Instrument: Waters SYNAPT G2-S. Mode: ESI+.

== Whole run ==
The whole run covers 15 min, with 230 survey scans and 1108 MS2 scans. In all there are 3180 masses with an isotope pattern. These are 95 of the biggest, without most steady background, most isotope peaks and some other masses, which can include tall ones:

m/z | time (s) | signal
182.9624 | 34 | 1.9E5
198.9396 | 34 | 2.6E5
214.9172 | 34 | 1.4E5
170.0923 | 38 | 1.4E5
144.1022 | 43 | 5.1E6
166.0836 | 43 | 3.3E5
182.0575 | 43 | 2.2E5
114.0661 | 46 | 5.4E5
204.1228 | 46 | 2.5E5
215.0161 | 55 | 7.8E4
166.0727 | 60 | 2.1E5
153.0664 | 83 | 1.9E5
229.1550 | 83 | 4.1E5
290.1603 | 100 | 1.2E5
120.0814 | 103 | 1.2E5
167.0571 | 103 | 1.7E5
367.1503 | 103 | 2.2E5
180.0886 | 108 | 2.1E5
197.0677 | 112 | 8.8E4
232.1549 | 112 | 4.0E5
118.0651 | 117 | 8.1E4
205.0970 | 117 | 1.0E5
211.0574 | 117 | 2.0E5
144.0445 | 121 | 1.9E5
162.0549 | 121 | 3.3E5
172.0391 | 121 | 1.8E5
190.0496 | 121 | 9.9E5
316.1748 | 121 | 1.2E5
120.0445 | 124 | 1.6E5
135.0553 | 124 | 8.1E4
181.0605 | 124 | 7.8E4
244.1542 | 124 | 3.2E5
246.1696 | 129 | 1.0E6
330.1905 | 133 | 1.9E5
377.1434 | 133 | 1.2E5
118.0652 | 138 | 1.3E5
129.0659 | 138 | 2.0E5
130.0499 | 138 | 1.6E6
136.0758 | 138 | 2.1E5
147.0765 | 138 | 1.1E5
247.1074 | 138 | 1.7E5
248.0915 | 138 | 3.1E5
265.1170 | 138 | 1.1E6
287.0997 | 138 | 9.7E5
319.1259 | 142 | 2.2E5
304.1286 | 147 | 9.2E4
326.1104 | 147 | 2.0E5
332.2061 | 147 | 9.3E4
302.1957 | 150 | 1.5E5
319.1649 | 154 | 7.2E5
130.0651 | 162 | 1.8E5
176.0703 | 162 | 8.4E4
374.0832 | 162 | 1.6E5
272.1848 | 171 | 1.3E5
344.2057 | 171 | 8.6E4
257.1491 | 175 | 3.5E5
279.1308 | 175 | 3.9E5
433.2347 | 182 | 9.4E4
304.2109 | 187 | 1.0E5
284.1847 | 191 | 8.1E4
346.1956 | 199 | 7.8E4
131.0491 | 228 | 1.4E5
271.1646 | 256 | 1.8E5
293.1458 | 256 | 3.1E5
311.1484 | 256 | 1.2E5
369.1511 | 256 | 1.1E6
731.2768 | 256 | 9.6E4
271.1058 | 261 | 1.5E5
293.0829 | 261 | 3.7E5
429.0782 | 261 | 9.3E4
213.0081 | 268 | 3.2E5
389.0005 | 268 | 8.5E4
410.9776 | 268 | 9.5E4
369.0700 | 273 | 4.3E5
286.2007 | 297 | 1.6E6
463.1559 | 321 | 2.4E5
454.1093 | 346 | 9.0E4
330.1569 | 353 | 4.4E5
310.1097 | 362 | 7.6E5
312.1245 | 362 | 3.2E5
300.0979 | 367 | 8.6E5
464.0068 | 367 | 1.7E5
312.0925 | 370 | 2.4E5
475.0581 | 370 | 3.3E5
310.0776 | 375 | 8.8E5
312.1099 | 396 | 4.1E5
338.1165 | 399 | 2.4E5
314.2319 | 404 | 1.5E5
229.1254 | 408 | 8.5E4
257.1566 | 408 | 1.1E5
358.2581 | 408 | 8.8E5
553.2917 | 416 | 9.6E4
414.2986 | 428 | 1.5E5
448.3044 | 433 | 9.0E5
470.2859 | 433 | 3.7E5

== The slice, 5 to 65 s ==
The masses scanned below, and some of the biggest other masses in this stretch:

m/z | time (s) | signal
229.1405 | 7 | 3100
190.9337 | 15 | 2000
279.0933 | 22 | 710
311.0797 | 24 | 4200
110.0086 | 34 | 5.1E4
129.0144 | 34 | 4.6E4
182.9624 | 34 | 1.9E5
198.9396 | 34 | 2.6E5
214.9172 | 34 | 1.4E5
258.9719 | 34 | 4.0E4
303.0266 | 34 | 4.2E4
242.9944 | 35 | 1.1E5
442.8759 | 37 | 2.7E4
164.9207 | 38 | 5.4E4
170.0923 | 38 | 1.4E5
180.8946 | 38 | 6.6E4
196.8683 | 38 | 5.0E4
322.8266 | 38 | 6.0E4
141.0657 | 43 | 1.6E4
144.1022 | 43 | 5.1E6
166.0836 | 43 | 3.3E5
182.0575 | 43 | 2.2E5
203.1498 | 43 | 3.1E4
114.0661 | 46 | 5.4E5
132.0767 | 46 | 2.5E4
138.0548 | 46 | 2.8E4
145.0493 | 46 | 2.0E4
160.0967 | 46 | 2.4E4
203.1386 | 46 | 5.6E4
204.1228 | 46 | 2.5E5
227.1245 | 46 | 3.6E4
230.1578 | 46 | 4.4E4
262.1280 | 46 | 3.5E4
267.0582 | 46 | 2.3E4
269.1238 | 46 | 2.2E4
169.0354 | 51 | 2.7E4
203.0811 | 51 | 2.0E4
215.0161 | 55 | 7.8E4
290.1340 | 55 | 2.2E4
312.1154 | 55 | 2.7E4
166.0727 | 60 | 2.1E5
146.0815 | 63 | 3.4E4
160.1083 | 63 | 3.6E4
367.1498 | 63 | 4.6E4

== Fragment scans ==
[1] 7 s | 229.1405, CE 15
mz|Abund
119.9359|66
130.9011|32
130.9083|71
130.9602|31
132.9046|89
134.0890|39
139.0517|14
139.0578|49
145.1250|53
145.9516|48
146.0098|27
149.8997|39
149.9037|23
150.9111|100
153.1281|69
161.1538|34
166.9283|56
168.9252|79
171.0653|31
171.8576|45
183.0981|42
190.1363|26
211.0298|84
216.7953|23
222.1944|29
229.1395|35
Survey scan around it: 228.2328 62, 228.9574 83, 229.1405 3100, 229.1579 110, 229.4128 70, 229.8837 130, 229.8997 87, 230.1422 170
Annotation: Neutral losses: C2H6O to 183.0981. Fragments with one fitting formula: 161.1538 C9H21O2+.

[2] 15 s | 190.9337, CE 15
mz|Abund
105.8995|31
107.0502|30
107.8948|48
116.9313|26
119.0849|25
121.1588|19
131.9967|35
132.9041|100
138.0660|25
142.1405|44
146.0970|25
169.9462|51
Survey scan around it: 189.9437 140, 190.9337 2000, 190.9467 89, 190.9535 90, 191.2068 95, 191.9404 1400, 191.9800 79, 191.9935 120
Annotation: Not annotated.

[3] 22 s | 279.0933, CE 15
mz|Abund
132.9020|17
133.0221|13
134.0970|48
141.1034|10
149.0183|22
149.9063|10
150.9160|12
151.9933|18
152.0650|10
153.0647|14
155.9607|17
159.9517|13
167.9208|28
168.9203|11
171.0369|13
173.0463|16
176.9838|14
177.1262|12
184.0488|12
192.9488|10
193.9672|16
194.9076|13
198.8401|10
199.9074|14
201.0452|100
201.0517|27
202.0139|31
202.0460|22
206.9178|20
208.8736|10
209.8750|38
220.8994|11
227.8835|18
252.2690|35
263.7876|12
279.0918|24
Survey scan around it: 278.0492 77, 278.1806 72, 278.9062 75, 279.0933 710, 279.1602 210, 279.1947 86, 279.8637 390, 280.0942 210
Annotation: Ion formula C18H16OP+; adduct and structure open. A better scan would help confirm this. Much of the strong signal is not assigned to this ion. The spectrum may be mixed.

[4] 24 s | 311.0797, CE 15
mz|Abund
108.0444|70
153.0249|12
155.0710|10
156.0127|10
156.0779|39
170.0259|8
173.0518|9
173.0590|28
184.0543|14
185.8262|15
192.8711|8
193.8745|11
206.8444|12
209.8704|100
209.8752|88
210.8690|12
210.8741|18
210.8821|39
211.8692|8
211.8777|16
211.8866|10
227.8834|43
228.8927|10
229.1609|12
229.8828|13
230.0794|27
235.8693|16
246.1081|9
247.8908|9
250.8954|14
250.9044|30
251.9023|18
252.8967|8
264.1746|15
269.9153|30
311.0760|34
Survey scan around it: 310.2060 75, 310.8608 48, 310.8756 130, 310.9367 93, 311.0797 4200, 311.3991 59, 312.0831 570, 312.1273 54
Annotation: Ion formula C12H15N4O4S+; adduct and structure open. A better scan would help confirm this. Much of the strong signal is not assigned to this ion.

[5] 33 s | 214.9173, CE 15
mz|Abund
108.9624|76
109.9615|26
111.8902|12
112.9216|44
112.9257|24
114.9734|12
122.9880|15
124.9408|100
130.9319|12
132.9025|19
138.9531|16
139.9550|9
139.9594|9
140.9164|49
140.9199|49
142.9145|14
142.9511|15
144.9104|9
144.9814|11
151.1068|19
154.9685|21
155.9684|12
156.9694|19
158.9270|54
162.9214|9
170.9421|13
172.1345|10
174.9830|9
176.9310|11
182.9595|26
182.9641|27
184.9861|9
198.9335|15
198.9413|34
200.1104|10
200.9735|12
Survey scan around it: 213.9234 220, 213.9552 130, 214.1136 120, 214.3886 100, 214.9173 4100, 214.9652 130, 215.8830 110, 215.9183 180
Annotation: Likely inorganic or metal-containing ion. A better scan would help confirm this.

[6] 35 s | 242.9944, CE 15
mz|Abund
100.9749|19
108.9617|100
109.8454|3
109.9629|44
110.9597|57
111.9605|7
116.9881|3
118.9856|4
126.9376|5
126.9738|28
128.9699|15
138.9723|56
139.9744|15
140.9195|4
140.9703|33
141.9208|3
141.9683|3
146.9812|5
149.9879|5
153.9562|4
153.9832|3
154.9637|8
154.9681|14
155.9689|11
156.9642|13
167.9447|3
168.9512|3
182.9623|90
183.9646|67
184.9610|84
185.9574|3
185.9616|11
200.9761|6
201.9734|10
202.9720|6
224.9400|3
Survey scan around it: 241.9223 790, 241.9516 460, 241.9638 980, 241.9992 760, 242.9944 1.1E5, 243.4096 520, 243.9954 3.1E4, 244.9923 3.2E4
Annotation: Likely inorganic or metal-containing ion.

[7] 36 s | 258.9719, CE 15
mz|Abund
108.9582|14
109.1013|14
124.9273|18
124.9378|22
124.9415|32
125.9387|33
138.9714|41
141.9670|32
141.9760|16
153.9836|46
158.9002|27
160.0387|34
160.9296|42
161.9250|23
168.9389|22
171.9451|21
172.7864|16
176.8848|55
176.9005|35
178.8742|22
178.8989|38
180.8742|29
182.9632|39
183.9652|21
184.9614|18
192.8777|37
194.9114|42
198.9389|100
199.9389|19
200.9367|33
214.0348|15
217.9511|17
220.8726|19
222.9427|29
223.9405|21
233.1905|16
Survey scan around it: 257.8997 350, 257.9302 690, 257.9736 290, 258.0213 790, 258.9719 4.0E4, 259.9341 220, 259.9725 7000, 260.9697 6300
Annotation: Likely inorganic or metal-containing ion. A better scan would help confirm this.

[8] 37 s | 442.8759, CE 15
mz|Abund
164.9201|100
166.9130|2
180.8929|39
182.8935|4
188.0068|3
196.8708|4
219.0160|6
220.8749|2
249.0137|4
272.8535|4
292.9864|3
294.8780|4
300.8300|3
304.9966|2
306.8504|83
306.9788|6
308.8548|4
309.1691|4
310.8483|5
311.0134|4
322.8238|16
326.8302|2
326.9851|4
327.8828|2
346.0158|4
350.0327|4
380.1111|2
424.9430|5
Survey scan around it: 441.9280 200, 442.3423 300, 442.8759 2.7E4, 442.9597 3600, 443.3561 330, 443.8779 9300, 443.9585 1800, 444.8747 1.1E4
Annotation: Likely inorganic or metal-containing ion.

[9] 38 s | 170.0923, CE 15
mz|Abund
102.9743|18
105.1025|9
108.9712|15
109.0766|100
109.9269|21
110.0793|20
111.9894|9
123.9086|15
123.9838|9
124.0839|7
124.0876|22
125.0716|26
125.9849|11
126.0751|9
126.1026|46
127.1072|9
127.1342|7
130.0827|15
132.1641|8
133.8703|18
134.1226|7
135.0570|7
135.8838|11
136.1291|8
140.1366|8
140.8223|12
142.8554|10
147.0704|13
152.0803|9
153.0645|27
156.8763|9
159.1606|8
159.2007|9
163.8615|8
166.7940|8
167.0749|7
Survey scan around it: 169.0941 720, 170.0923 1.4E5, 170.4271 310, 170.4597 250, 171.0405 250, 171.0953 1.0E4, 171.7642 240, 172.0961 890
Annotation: Ion formula C7H12N3O2+; adduct and structure open.

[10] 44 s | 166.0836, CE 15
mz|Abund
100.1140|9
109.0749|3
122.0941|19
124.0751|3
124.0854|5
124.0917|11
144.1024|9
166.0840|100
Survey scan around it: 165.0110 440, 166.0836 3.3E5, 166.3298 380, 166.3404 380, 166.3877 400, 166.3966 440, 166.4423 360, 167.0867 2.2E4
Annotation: Best ion formula, uncertain: C7H13NNaO2+.

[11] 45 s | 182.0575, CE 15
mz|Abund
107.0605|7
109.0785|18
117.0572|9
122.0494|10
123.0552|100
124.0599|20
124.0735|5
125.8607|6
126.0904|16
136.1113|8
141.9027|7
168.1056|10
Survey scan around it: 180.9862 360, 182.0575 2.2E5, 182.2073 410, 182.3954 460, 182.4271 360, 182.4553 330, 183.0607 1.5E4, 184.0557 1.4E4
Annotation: Comes out with scan 10, and together they fit one molecule, C7H13NO2, as [M+Na]+ there and [M+K]+ here. So this ion is probably C7H13KNO2+.

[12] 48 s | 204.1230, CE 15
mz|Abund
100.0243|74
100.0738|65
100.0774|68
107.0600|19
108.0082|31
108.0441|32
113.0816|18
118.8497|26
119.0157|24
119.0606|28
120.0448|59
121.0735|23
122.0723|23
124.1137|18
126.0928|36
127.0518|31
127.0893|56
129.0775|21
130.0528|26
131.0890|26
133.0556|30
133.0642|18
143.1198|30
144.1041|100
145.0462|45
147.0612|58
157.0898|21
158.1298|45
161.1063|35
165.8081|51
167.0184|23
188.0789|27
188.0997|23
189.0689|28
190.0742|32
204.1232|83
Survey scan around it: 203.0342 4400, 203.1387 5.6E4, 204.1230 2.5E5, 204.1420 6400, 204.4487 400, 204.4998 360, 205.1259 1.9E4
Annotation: Best ion formula, uncertain: C9H18NO4+. A better scan would help confirm this. Much of the strong signal is not assigned to this ion.

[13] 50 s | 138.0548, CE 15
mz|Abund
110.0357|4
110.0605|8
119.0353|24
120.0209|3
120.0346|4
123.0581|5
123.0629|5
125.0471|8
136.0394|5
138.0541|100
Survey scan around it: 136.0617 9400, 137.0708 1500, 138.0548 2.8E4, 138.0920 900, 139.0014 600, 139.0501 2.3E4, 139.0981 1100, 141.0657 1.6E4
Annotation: Best ion formula, uncertain: C7H8NO2+.
Fragment ions: 138.0541: precursor; 110.0605: C6H8NO+ (CO lost)

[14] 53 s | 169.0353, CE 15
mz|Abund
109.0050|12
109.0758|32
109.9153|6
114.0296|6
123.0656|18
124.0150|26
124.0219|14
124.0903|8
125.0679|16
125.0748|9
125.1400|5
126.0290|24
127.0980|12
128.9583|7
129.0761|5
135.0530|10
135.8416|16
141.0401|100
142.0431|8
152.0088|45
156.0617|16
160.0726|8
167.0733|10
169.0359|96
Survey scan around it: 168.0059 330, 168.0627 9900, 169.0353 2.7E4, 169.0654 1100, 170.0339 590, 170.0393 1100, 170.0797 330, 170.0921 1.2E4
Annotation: Likely Uric acid, O=c1[nH]c(=O)c2[nH]c(O)nc2[nH]1 (C5H4N4O3, [M+H]+). Class: Imidazopyrimidines.
Fragment ions: 169.0359: precursor; 141.0401: C4H5N4O2+ (CO lost); 126.0290: C4H4N3O2+ (HNCO lost); 124.0150: C4H2N3O2+ (CH3NO lost); 114.0296: C3H4N3O2+ (C2HNO lost)
Structure candidates for C5H4N4O3 [M+H]+, most likely first: Uric acid, O=c1[nH]c(=O)c2[nH]c(O)nc2[nH]1, p=0.84; 2,4-dihydro-1H-pyrazolo[4,3-d]pyrimidine-3,5,7-trione, O=c1[nH]c(=O)c2[nH][nH]c(=O)c2[nH]1, p=0.03; something else, p=0.13

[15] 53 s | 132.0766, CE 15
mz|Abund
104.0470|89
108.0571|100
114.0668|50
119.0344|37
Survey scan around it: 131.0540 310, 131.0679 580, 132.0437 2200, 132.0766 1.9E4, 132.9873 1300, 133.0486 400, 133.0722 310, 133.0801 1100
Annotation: Ion formula C4H10N3O2+; adduct and structure open. A better scan would help confirm this. Much of the strong signal is not assigned to this ion.

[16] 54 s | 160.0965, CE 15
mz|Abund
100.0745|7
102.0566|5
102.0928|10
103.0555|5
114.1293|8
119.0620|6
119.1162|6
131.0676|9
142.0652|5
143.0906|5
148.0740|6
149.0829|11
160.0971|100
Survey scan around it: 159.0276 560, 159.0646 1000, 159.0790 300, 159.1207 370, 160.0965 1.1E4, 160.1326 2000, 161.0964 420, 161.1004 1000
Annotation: Best ion formula, uncertain: C7H14NO3+. A better scan would help confirm this.

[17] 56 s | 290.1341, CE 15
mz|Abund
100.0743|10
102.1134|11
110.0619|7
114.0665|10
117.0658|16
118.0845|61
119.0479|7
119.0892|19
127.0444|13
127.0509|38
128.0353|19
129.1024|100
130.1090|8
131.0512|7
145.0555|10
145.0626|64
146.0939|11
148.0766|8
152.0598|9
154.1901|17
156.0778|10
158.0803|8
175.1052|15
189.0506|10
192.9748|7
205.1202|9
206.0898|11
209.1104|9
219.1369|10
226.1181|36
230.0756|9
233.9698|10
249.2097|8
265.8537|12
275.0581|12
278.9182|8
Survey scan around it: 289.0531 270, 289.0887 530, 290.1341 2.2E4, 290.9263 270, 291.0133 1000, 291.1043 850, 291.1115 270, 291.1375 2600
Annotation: Best ion formula, uncertain: C11H20N3O6+.
Fragment ions: 230.0756: C8H12N3O5+ (C3H8O lost); 226.1181: C10H16N3O3+ (CH2O2 + H2O lost); 205.1202: C8H17N2O4+ (C3H3NO2 lost); 189.0506: C6H9N2O5+; 158.0803: C7H12NO3+; 156.0778: C6H10N3O2+; 148.0766: C9H10NO+; 129.1024: C6H13N2O+; 128.0353: C5H6NO3+; 127.0509: C5H7N2O2+; 117.0658: C4H9N2O2+; 114.0665: C4H8N3O+
Structure candidates for C11H19N3O6 [M+H]+, most likely first: Asp-Gly-Val, CC(C)C(NC(=O)CNC(=O)C(N)CC(=O)O)C(=O)O, p=0.29; Gly-Asp-Val, CC(C)C(NC(=O)C(CC(=O)O)NC(=O)CN)C(=O)O, p=0.09; something else, p=0.62

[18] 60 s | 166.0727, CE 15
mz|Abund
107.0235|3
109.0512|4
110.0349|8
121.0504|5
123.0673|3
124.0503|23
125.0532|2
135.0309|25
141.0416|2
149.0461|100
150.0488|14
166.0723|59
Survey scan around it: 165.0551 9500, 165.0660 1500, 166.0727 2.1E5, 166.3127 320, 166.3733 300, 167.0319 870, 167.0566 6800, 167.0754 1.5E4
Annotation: [M+H]+ of C6H7N5O; a weak lead is 1-Methylguanine, Cn1c(N)nc2nc[nH]c2c1=O or something close to it. Class: Imidazopyrimidines.
Fragment ions: 166.0723: precursor; 149.0461: C6H5N4O+ (NH3 lost); 135.0309: C5H3N4O+ (CH5N lost); 124.0503: C5H6N3O+ (CH2N2 lost); 121.0504: C5H5N4+ (CH3NO lost); 110.0349: C4H4N3O+ (C2H4N2 lost); 109.0512: C4H5N4+ (C2H3NO lost)
Structure candidates for C6H7N5O [M+H]+, most likely first: 1-Methylguanine, Cn1c(N)nc2nc[nH]c2c1=O, p=0.21; O6-MeG, COc1nc(N)nc2nc[nH]c12, p=0.12; Cn1c(=O)[nH]c2[nH]cnc2c1=N, p=0.12; something else, p=0.55

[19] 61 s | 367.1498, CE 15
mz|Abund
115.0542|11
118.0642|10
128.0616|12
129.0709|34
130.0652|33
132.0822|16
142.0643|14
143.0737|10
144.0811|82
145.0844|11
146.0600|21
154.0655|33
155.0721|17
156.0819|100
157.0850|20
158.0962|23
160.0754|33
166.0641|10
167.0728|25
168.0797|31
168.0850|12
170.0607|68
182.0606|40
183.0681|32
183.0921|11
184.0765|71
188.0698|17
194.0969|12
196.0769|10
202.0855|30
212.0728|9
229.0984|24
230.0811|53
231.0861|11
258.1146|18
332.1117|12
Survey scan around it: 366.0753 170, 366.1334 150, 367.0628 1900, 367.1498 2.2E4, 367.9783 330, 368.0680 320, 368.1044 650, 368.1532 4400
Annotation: The ion at 184.0765 would be the monomer if this is a proton-bound dimer. Neutral losses: H2O + NH3 to 332.1117. Fragments with one fitting formula: 156.0819 C11H10N+, 144.0811 C10H10N+, 130.0652 C9H8N+, 129.0709 C10H9+, 115.0542 C9H7+. Candidate ion formulas, none certain: C17H23N2O7+ 0.48. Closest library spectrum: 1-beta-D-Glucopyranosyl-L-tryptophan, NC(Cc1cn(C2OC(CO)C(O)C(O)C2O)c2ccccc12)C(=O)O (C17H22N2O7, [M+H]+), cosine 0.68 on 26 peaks; too weak to name it.

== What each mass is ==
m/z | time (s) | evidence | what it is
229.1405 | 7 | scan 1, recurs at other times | unlabelled (perhaps background, or a peak's tail)
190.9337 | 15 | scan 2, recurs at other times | unlabelled (perhaps background, or a peak's tail)
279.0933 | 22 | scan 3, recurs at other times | probably C18H16OP+ (the spectrum may be mixed) (perhaps background, or a peak's tail)
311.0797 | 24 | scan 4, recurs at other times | probably C12H15N4O4S+ (the spectrum may be mixed) (perhaps background, or a peak's tail)
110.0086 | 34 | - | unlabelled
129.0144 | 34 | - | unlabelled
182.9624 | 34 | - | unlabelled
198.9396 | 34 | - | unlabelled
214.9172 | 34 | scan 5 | probably an inorganic or metal-containing ion
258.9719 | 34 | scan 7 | probably an inorganic or metal-containing ion
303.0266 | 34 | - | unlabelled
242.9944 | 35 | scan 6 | probably an inorganic or metal-containing ion
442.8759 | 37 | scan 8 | probably an inorganic or metal-containing ion
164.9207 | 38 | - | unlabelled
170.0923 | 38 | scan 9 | probably C7H12N3O2+
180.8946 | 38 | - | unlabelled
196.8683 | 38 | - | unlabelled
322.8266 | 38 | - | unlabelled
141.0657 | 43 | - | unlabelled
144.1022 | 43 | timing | probably [M+H]+ of the molecule that gives 166.0836 (tentatively C7H13NO2)
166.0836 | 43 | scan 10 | tentatively C7H13NNaO2+, which with 144.1022 and 182.0575 fits [M+Na]+ of C7H13NO2
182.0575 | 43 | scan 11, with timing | probably [M+K]+ of the molecule that gives 166.0836 (tentatively C7H13NO2)
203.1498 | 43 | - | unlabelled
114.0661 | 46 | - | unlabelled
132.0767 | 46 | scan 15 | probably C4H10N3O2+ (the spectrum may be mixed)
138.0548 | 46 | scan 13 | tentatively C7H8NO2+
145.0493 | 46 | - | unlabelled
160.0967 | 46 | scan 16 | tentatively C7H14NO3+
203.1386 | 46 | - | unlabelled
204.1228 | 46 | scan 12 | tentatively C9H18NO4+ (the spectrum may be mixed)
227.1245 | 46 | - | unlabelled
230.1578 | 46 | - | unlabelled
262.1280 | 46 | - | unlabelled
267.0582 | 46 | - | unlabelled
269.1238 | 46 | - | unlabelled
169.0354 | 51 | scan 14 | likely Uric acid, C5H4N4O3 [M+H]+
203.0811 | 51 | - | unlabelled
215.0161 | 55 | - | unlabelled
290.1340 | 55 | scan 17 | tentatively C11H20N3O6+
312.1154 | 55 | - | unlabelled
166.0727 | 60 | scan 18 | tentatively 1-Methylguanine or an isomer, C6H7N5O [M+H]+
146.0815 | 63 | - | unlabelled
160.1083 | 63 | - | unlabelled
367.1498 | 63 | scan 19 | unlabelled

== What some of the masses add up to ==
- At 43 s, 3 masses probably come from one molecule, C7H13NO2: 166.0836 [M+Na]+, 144.1022 [M+H]+ and 182.0575 [M+K]+.